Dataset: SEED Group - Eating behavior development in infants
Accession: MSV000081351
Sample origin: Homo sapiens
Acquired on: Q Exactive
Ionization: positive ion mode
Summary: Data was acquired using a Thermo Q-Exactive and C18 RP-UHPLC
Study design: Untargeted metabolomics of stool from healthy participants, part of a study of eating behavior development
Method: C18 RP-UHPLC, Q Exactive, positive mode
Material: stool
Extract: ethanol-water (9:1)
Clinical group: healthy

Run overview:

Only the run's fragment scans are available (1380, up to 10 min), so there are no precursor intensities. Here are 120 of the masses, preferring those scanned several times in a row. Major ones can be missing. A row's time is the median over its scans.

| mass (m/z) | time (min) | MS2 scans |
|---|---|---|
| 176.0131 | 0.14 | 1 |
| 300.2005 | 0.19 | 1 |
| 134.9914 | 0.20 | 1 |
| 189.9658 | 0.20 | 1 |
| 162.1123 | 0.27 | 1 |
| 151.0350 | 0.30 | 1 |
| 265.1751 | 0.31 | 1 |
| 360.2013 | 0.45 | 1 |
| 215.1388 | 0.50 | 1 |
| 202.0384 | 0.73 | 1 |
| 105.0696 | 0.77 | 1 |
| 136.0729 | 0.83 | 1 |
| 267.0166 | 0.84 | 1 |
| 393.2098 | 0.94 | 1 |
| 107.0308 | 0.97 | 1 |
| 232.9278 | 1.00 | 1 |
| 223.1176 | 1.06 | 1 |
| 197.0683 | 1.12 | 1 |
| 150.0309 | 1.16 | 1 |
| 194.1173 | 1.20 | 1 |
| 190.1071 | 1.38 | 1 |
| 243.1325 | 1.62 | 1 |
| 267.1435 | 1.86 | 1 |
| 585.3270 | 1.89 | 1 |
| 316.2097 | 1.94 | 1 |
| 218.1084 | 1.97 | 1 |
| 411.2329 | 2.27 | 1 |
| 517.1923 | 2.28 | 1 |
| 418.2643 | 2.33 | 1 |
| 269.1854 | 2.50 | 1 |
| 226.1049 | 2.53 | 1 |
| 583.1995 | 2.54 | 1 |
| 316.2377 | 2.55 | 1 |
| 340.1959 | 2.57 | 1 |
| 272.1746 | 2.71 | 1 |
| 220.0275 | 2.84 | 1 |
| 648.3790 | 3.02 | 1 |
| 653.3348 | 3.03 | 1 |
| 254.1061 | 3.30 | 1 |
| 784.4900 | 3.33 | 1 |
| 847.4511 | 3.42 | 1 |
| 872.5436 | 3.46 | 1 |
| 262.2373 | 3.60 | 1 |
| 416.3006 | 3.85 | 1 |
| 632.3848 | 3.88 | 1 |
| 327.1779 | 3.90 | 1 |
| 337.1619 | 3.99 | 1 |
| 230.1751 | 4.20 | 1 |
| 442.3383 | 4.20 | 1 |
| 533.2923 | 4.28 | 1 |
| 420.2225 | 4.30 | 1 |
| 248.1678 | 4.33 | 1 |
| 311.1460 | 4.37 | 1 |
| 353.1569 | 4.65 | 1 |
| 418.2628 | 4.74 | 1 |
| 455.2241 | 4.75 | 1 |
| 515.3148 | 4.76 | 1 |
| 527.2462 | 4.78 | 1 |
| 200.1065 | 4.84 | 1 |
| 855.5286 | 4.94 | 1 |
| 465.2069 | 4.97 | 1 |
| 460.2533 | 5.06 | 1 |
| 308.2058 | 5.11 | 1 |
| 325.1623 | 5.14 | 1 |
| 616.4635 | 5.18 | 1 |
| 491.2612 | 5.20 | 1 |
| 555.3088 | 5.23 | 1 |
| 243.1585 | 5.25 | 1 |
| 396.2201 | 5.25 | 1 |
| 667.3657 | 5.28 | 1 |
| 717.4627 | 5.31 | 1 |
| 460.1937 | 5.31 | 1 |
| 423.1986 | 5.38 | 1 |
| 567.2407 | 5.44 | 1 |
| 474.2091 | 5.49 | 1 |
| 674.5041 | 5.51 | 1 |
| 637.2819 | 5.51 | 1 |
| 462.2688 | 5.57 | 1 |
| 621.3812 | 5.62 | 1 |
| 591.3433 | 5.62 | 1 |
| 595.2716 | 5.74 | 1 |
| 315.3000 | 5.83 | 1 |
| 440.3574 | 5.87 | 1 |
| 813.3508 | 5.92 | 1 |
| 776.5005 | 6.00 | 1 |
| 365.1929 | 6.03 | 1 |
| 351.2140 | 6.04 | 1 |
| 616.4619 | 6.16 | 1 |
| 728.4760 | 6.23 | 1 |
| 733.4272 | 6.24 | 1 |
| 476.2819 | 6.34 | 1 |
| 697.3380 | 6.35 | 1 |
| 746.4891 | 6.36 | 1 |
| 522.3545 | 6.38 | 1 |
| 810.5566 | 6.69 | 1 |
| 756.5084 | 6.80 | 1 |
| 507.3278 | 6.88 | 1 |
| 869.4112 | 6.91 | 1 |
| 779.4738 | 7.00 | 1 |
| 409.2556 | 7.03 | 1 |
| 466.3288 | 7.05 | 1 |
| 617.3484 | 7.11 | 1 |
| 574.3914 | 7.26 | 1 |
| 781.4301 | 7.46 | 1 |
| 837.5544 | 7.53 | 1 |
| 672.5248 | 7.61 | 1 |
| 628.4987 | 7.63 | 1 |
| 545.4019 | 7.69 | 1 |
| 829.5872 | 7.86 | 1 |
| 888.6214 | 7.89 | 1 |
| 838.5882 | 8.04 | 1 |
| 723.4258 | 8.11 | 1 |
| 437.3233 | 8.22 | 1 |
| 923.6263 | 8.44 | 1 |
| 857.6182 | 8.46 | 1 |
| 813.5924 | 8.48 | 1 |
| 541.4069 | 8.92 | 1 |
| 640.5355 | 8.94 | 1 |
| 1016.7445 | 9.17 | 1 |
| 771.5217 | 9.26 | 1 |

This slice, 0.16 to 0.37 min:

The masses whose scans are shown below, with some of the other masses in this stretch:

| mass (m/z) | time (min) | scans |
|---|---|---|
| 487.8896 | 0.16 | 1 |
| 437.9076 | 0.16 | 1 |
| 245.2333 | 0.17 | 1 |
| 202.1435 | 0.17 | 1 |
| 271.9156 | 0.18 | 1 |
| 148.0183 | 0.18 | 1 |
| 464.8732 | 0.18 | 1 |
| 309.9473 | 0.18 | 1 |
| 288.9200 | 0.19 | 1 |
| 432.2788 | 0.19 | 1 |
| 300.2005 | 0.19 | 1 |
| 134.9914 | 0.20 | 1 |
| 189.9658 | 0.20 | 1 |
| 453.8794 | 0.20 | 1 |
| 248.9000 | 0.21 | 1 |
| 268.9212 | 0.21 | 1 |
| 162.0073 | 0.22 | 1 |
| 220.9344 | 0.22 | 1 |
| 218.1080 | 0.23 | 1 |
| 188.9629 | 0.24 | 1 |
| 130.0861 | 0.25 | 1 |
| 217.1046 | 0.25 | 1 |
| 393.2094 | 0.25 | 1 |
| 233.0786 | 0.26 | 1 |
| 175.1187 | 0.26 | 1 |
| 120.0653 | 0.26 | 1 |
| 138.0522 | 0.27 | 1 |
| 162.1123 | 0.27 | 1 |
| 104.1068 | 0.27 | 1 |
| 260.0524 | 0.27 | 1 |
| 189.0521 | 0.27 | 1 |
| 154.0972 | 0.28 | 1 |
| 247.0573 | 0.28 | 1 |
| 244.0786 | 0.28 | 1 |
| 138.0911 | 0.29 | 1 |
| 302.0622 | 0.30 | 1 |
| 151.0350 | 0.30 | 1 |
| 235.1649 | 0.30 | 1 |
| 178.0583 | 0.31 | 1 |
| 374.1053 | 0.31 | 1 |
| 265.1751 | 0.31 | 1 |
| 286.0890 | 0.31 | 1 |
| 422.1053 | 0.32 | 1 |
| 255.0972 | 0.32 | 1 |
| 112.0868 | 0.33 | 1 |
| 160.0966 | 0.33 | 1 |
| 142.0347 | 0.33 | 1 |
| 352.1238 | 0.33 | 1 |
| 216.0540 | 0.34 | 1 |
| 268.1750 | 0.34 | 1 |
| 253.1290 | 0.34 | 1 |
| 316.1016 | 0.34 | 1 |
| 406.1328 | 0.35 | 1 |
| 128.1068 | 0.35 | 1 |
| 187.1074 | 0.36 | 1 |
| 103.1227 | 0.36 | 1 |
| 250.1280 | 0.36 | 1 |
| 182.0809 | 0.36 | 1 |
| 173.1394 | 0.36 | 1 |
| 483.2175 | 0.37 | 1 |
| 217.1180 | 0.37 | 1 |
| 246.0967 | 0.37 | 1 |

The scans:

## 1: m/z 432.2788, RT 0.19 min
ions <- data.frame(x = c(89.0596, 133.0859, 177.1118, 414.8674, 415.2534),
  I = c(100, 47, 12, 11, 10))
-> Likely Nonaethylene glycol, OCCOCCOCCOCCOCCOCCOCCOCCOCCO (C18H38O10, [M+NH4]+). Confidence 0.86. Class: Organooxygen compounds.
Fragment ions:
- 415.2534 = C18H39O10+
- 177.1118 = C8H17O4+ (piece *CCOCCOCCOCCO)
- 89.0596 = C4H9O2+ (piece *CCOCCO)
Candidates for C18H38O10 [M+NH4]+, with the chance of each:
- Nonaethylene glycol, OCCOCCOCCOCCOCCOCCOCCOCCOCCO (86%)
- something else (14%)

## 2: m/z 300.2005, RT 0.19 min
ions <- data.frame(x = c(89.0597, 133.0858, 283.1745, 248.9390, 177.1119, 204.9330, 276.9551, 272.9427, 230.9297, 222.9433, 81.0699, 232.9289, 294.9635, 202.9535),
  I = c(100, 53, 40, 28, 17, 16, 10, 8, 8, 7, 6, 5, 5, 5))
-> Likely Hexaethylene glycol, OCCOCCOCCOCCOCCOCCO (C12H26O7, [M+NH4]+). Confidence 0.83.
Fragment ions:
- 283.1745 = C12H27O7+
- 89.0597 = C4H9O2+ (piece *CCOCCO)
- 81.0699 = C6H9+
Candidates for C12H26O7 [M+NH4]+, with the chance of each:
- Hexaethylene glycol, OCCOCCOCCOCCOCCOCCO (83%)
- something else (17%)

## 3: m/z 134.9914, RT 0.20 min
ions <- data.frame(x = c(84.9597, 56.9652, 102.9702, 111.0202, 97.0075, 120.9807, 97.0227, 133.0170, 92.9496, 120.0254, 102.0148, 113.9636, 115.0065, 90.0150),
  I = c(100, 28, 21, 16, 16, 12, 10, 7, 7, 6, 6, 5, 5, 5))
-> Reads as inorganic or metal-containing ion. This scan alone may not settle the call. Confidence 0.78.

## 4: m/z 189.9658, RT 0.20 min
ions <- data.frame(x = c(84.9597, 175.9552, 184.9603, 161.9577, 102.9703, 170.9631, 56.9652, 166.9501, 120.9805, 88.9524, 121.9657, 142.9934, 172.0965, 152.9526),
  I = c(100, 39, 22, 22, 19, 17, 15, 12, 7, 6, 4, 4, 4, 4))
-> Reads as inorganic or metal-containing ion. Confidence 0.80.

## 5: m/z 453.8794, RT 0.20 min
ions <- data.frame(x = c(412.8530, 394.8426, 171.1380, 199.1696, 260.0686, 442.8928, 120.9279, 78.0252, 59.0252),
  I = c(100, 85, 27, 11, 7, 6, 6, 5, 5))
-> Reads as inorganic or metal-containing ion. Confidence 0.80.

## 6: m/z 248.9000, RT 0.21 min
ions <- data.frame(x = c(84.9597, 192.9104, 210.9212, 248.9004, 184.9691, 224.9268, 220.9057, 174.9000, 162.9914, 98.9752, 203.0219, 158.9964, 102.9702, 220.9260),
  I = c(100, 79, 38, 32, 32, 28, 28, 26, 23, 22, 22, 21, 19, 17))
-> Reads as inorganic or metal-containing ion. Confidence 0.80.

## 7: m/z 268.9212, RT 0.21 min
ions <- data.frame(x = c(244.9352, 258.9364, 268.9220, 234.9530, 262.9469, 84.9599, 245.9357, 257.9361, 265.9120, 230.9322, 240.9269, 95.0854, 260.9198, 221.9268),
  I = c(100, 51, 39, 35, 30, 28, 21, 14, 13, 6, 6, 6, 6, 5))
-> Reads as inorganic or metal-containing ion. Confidence 0.80.

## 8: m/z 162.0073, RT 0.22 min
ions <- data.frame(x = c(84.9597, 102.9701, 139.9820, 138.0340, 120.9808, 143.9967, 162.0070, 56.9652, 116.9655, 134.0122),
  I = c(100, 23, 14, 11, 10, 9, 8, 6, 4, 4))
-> Reads as metal adduct ion. Confidence 0.64.

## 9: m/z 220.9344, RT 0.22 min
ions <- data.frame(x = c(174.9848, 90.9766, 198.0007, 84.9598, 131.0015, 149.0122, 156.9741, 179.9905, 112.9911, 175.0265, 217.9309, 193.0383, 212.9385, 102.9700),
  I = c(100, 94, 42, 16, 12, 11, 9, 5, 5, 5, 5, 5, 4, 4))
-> Reads as inorganic or metal-containing ion. Confidence 0.80.

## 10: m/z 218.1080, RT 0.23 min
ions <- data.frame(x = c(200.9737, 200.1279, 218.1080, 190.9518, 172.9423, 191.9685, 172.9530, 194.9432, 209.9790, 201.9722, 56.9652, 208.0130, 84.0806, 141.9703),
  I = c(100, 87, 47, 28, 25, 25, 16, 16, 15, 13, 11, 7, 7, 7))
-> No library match. No formula scored well.

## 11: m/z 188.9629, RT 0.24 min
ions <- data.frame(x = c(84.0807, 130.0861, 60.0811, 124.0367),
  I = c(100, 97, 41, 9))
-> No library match. No formula scored well.

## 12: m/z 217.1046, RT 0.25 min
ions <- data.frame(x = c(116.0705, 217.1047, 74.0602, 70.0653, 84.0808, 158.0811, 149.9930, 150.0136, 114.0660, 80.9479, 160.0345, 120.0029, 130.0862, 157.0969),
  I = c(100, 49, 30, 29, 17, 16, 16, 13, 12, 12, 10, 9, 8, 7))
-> Reads as inorganic or metal-containing ion. This scan alone may not settle the call. Confidence 0.78.

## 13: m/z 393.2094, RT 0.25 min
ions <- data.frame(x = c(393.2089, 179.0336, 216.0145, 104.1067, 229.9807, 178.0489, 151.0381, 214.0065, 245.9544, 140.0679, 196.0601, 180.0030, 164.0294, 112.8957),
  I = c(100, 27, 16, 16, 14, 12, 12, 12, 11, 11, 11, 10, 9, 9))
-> Ion formula probably C16H34NaO9+. Another ion of the same compound would help confirm this.

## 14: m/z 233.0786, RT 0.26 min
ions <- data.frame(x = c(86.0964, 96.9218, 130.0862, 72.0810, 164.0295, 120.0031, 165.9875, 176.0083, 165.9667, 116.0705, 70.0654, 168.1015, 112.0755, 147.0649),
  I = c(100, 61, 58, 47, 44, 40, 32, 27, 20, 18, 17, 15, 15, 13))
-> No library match. No formula scored well. By mass alone: 130.0862 C6H12NO2+, 116.0705 C5H10NO2+, 112.0755 C6H10NO+, 86.0964 C5H12N+, 72.0810 C4H10N+, 70.0654 C4H8N+. Commonly read as 86.0964 (leucine or isoleucine immonium), 70.0654 (proline immonium), though other structures fit.

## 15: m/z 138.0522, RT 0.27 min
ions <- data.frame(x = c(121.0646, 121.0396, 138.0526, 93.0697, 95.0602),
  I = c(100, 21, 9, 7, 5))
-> Ion formula probably C5H9NNaO2+. Possibly formed in the source. Much of the strong signal is not assigned to this ion.

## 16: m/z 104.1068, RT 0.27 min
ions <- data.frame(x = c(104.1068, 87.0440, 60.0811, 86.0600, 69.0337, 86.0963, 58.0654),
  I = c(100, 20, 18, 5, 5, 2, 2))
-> The ion is C5H14NO+.

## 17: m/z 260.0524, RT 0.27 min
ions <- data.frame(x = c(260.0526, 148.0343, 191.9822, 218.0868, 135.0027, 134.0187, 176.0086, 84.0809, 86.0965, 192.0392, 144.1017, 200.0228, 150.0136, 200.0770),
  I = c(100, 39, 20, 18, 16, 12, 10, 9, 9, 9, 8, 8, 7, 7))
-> The ion is C11H11NNaO5+. Another ion of the same compound would help confirm this.

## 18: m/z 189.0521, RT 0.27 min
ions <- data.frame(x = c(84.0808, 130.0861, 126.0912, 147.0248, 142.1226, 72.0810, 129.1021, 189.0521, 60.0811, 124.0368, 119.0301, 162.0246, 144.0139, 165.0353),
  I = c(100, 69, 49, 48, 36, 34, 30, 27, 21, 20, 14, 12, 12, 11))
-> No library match. No formula scored well. By mass alone: 84.0808 C5H10N+, 72.0810 C4H10N+, 60.0811 C3H10N+. Commonly read as 84.0808 (lysine or pipecolate immonium), though other structures fit.

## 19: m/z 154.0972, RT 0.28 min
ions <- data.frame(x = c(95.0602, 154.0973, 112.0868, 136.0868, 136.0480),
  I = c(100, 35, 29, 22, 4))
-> Likely N-Acetylhistamine, CC(=O)NCCc1c[nH]cn1 (C7H11N3O, [M+H]+). Confidence 0.88.
Fragment ions:
- 154.0973 = C7H12N3O+ precursor
- 136.0868 = C7H10N3+
- 112.0868 = C5H10N3+
- 95.0602 = C5H7N2+ (piece *CCc1c[nH]cn1)
Candidates for C7H11N3O [M+H]+, with the chance of each:
- N-Acetylhistamine, CC(=O)NCCc1c[nH]cn1 (88%)
- something else (12%)

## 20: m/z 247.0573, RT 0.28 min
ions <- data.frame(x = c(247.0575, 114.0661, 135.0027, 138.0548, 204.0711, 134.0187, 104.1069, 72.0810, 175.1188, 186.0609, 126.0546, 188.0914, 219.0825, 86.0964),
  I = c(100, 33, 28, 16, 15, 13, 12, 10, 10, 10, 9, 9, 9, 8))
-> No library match. No formula scored well. By mass alone: 138.0548 C7H8NO2+, 126.0546 C6H8NO2+, 114.0661 C4H8N3O+, 86.0964 C5H12N+, 72.0810 C4H10N+. Commonly read as 86.0964 (leucine or isoleucine immonium), though other structures fit.

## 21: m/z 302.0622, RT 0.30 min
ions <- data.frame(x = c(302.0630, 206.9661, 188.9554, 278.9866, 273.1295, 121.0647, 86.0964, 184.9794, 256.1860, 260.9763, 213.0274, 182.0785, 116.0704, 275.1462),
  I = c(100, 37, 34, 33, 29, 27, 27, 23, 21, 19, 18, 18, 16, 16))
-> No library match. No formula scored well. By mass alone: 121.0647 C8H9O+, 116.0704 C5H10NO2+, 86.0964 C5H12N+. Commonly read as 86.0964 (leucine or isoleucine immonium), though other structures fit.

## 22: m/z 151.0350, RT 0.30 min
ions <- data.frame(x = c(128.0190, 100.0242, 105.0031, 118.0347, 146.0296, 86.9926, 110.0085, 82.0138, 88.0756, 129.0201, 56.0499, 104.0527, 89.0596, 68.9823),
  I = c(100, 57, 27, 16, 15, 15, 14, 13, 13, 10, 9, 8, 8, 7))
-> Reads as magnesium adduct ion (MgC5H7N2O2+). Confidence 0.79.

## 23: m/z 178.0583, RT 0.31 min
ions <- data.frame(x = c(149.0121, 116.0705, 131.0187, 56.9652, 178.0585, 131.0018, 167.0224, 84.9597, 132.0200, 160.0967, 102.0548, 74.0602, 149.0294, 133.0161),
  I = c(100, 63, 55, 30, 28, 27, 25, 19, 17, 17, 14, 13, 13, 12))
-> The ion is C6H9N3NaO2+. Another ion of the same compound would help confirm this. Much of the strong signal is not assigned to this ion.

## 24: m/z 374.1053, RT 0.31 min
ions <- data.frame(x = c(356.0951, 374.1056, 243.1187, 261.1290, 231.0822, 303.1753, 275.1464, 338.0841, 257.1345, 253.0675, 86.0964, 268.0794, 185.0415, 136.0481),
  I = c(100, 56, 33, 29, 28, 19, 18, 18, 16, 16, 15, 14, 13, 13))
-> Ion C13H21NNaO10+, likely [M+Na]+ of C13H21NO10; structure open. Confidence 0.82.
Fragment ions:
- 374.1056 = C13H21NNaO10+ precursor
- 356.0951 = C13H19NNaO9+
- 268.0794 = C10H15NNaO6+
- 253.0675 = C10H14NaO6+
- 185.0415 = C6H10NaO5+
- 86.0964 = C5H12N+

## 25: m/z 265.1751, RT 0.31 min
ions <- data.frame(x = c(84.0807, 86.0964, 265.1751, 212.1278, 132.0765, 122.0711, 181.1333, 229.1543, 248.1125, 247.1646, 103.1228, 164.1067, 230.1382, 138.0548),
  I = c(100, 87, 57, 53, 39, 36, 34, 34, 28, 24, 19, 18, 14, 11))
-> Ion C11H25N2O5+, likely [M+H]+ of C11H24N2O5; structure open. Confidence 0.96. Class: Organooxygen compounds.
Fragment ions:
- 265.1751 = C11H25N2O5+ precursor
- 247.1646 = C11H23N2O4+
- 230.1382 = C11H20NO4+
- 229.1543 = C11H21N2O3+
- 212.1278 = C11H18NO3+
- 181.1333 = C10H17N2O+
- 164.1067 = C10H14NO+
- 138.0548 = C7H8NO2+
- 103.1228 = C5H15N2+
- 86.0964 = C5H12N+
- 84.0807 = C5H10N+
Candidates for C11H24N2O5 [M+H]+, with the chance of each:
- NCCCCCNCC(=O)C(O)C(O)C(O)CO (in silico) (13%)
- NCCCCCNC(C=O)C(O)C(O)C(O)CO (in silico) (3%)
- something else (84%)

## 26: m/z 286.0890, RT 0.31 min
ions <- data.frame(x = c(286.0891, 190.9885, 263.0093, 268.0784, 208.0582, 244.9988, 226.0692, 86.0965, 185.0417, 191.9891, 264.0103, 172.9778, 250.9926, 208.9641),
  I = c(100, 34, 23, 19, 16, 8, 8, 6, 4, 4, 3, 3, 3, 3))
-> Ion formula probably C10H17NNaO7+. This scan alone may not settle the call.

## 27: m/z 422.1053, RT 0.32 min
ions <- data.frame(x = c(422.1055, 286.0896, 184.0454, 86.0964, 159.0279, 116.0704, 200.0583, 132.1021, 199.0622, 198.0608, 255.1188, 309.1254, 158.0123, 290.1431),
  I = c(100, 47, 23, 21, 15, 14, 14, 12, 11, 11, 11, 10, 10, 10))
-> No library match. No formula scored well. By mass alone: 132.1021 C6H14NO2+, 116.0704 C5H10NO2+, 86.0964 C5H12N+. Commonly read as 86.0964 (leucine or isoleucine immonium), though other structures fit.

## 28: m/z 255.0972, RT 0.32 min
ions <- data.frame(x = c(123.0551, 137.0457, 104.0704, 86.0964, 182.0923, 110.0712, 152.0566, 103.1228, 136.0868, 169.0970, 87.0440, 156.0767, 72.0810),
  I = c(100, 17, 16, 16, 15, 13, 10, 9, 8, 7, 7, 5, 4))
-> Tentatively Nicotinamide riboside, NC(=O)c1ccc[n+](C2OC(CO)C(O)C2O)c1 or a related isomer (C11H15N2O5, [M]+). Confidence 0.66.
Fragment ions:
- 169.0970 = C8H13N2O2+
- 123.0551 = C6H7N2O+
- 104.0704 = C4H10NO2+
- 87.0440 = C4H7O2+
- 86.0964 = C5H12N+
- 72.0810 = C4H10N+
Candidates for C11H15N2O5 [M]+, with the chance of each:
- Nicotinamide riboside, NC(=O)c1ccc[n+](C2OC(CO)C(O)C2O)c1 (31%)
- something else (69%)

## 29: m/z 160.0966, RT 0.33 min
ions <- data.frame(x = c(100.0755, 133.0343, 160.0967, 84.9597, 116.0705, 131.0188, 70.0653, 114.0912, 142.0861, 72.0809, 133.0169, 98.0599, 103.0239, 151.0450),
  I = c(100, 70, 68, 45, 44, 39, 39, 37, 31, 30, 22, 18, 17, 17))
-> The ion is C7H14NO3+. Confidence 0.97.
Fragment ions:
- 160.0967 = C7H14NO3+ precursor
- 142.0861 = C7H12NO2+
- 116.0705 = C5H10NO2+
- 114.0912 = C6H12NO+
- 100.0755 = C5H10NO+
- 98.0599 = C5H8NO+
- 72.0809 = C4H10N+
- 70.0653 = C4H8N+

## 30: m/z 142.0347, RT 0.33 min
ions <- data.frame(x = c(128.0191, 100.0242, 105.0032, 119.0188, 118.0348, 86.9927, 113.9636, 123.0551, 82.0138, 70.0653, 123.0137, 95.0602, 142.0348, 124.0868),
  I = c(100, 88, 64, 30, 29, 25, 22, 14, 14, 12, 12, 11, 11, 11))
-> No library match. No formula scored well. Mass differences fit C2H2O to 100.0242, C2H4O2 to 82.0138.

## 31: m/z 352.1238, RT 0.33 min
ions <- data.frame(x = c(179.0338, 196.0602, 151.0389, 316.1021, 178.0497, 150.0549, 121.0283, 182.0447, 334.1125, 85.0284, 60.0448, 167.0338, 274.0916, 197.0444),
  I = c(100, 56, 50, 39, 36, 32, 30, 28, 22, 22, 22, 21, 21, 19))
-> Appears at about the same time as scan 24, and together they fit one molecule, C13H21NO10, as [M+Na]+ there and [M+H]+ here. Tentatively N-Acetyl-9-O-acetylneuraminic acid, CC(=O)NC1C(O)CC(O)(C(=O)O)OC1C(O)C(O)COC(C)=O or a related isomer (C13H21NO10, [M+H]+). Confidence 0.51. Class: Organooxygen compounds.
Fragment ions:
- 334.1125 = C13H20NO9+
- 316.1021 = C13H18NO8+
- 274.0916 = C11H16NO7+
- 182.0447 = C8H8NO4+
- 179.0338 = C9H7O4+
- 178.0497 = C9H8NO3+
- 167.0338 = C8H7O4+
- 151.0389 = C8H7O3+
- 150.0549 = C8H8NO2+
- 121.0283 = C7H5O2+
- 85.0284 = C4H5O2+
- 60.0448 = C2H6NO+
Candidates for C13H21NO10 [M+H]+, with the chance of each:
- N-Acetyl-9-O-acetylneuraminic acid, CC(=O)NC1C(O)CC(O)(C(=O)O)OC1C(O)C(O)COC(C)=O (38%)
- 7-O-Acetyl-N-acetylneuraminic acid, CC(=O)NC1C(O)CC(O)(C(=O)O)OC1C(OC(C)=O)C(O)CO (7%)
- CC(=O)OCC(O)C(O)C1OC(O)(C(=O)O)CC(O)(C(C)=O)C1N (4%)
- CC(=O)NC1C(OC(C)=O)CC(O)(C(=O)O)OC1C(O)C(O)CO (4%)
- something else (47%)

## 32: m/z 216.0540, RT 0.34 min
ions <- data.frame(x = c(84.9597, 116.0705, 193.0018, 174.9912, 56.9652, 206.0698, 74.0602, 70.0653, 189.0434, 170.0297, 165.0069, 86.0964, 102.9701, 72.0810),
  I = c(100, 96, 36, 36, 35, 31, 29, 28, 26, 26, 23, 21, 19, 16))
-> Reads as calcium adduct ion (CaC7H14NO4+). Confidence 0.56.

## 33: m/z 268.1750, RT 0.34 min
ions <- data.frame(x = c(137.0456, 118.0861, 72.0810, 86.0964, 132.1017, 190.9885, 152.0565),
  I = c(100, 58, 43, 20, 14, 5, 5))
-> Ion formula probably C11H26NO6+. This spectrum alone may not be enough to confirm it. Confidence 0.80.

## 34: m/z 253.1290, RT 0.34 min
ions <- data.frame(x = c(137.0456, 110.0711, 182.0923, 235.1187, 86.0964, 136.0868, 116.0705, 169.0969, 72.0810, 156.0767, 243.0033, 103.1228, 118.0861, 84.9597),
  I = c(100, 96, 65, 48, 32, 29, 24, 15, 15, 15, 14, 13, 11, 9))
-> Tentatively Histidylproline, NC(Cc1c[nH]cn1)C(=O)N1CCCC1C(=O)O or a related isomer (C11H16N4O3, [M+H]+). Confidence 0.57. Class: Carboxylic acids and derivatives.
Fragment ions:
- 235.1187 = C11H15N4O2+
- 182.0923 = C8H12N3O2+
- 169.0969 = C8H13N2O2+
- 156.0767 = C6H10N3O2+
- 137.0456 = C5H5N4O+
- 136.0868 = C7H10N3+
- 118.0861 = C5H12NO2+
- 116.0705 = C5H10NO2+
- 110.0711 = C5H8N3+
- 86.0964 = C5H12N+
- 72.0810 = C4H10N+

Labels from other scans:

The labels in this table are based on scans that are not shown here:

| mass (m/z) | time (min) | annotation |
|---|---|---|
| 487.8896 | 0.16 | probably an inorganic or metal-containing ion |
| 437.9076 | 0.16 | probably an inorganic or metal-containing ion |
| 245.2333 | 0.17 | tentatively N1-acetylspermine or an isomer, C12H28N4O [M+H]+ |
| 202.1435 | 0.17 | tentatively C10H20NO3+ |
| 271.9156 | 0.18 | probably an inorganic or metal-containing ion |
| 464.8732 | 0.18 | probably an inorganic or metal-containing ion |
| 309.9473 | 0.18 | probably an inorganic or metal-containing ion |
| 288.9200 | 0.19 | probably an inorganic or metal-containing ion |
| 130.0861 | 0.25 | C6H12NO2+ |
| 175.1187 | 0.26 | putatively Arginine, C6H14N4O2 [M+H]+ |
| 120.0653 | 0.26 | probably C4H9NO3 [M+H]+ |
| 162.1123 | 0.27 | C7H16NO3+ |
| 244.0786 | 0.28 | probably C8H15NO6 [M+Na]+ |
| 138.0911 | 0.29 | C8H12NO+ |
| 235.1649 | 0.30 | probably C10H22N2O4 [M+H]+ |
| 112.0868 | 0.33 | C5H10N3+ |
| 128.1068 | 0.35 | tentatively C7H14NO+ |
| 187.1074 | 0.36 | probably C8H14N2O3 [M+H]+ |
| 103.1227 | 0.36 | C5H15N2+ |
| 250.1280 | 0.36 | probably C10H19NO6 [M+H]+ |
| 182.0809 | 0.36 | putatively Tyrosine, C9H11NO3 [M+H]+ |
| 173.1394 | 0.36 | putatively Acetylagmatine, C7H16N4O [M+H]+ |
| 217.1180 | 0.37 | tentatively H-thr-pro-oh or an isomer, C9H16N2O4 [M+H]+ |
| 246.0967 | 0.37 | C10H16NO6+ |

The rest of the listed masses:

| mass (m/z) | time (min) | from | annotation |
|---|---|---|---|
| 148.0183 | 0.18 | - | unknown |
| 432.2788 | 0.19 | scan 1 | likely Nonaethylene glycol, C18H38O10 [M+NH4]+, usually a lab contaminant |
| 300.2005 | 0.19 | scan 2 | likely Hexaethylene glycol, C12H26O7 [M+NH4]+, usually a lab contaminant |
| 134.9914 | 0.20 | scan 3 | probably an inorganic or metal-containing ion |
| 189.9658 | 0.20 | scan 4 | probably an inorganic or metal-containing ion |
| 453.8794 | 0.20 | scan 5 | probably an inorganic or metal-containing ion |
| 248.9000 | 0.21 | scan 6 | probably an inorganic or metal-containing ion |
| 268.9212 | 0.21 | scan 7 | probably an inorganic or metal-containing ion |
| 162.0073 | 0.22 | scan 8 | probably a metal adduct ion |
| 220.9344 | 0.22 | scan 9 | probably an inorganic or metal-containing ion |
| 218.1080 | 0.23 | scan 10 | unknown |
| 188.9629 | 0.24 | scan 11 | unknown |
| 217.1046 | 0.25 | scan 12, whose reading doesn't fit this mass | unknown |
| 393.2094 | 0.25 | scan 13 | tentatively C16H34NaO9+ |
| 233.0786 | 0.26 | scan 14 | unknown |
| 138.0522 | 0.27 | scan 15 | tentatively C5H9NNaO2+ (the spectrum may be mixed) |
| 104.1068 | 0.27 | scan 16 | probably C5H14NO+ |
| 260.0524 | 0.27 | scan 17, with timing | probably C11H11NNaO5+, though it may just be [M+K]+ of the molecule that gives 244.0786 (C8H15NO6) |
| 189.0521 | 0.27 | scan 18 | unknown |
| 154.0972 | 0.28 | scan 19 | likely N-Acetylhistamine, C7H11N3O [M+H]+ |
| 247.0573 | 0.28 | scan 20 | unknown |
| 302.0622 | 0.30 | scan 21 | unknown |
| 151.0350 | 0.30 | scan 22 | probably a magnesium adduct ion |
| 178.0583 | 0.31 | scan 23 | probably C6H9N3NaO2+ (the spectrum may be mixed) |
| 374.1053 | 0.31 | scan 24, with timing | probably [M+Na]+ of the molecule that gives 352.1238 (tentatively N-Acetyl-9-O-acetylneuraminic acid or an isomer) |
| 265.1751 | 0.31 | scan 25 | probably C11H24N2O5 [M+H]+ |
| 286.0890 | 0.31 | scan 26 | tentatively C10H17NNaO7+ |
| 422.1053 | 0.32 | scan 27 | unknown |
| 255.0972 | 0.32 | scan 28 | tentatively Nicotinamide riboside or an isomer, C11H15N2O5 [M]+ |
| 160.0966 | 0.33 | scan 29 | C7H14NO3+ |
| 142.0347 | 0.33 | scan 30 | unknown |
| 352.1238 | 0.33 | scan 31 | tentatively N-Acetyl-9-O-acetylneuraminic acid or an isomer, C13H21NO10 [M+H]+ |
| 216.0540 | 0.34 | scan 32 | probably a calcium adduct ion |
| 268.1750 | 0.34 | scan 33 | tentatively C11H26NO6+ |
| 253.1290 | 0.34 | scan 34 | tentatively Histidylproline or an isomer, C11H16N4O3 [M+H]+ |
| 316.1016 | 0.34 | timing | probably [M+H-2H2O]+ of the molecule that gives 352.1238 (tentatively N-Acetyl-9-O-acetylneuraminic acid or an isomer) |
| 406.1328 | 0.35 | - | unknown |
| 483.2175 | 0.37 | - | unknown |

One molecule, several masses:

- At 0.33 min, 3 masses probably come from one molecule, tentatively N-Acetyl-9-O-acetylneuraminic acid or an isomer (C13H21NO10): 352.1238 [M+H]+, 374.1053 [M+Na]+ and 316.1016 [M+H-2H2O]+.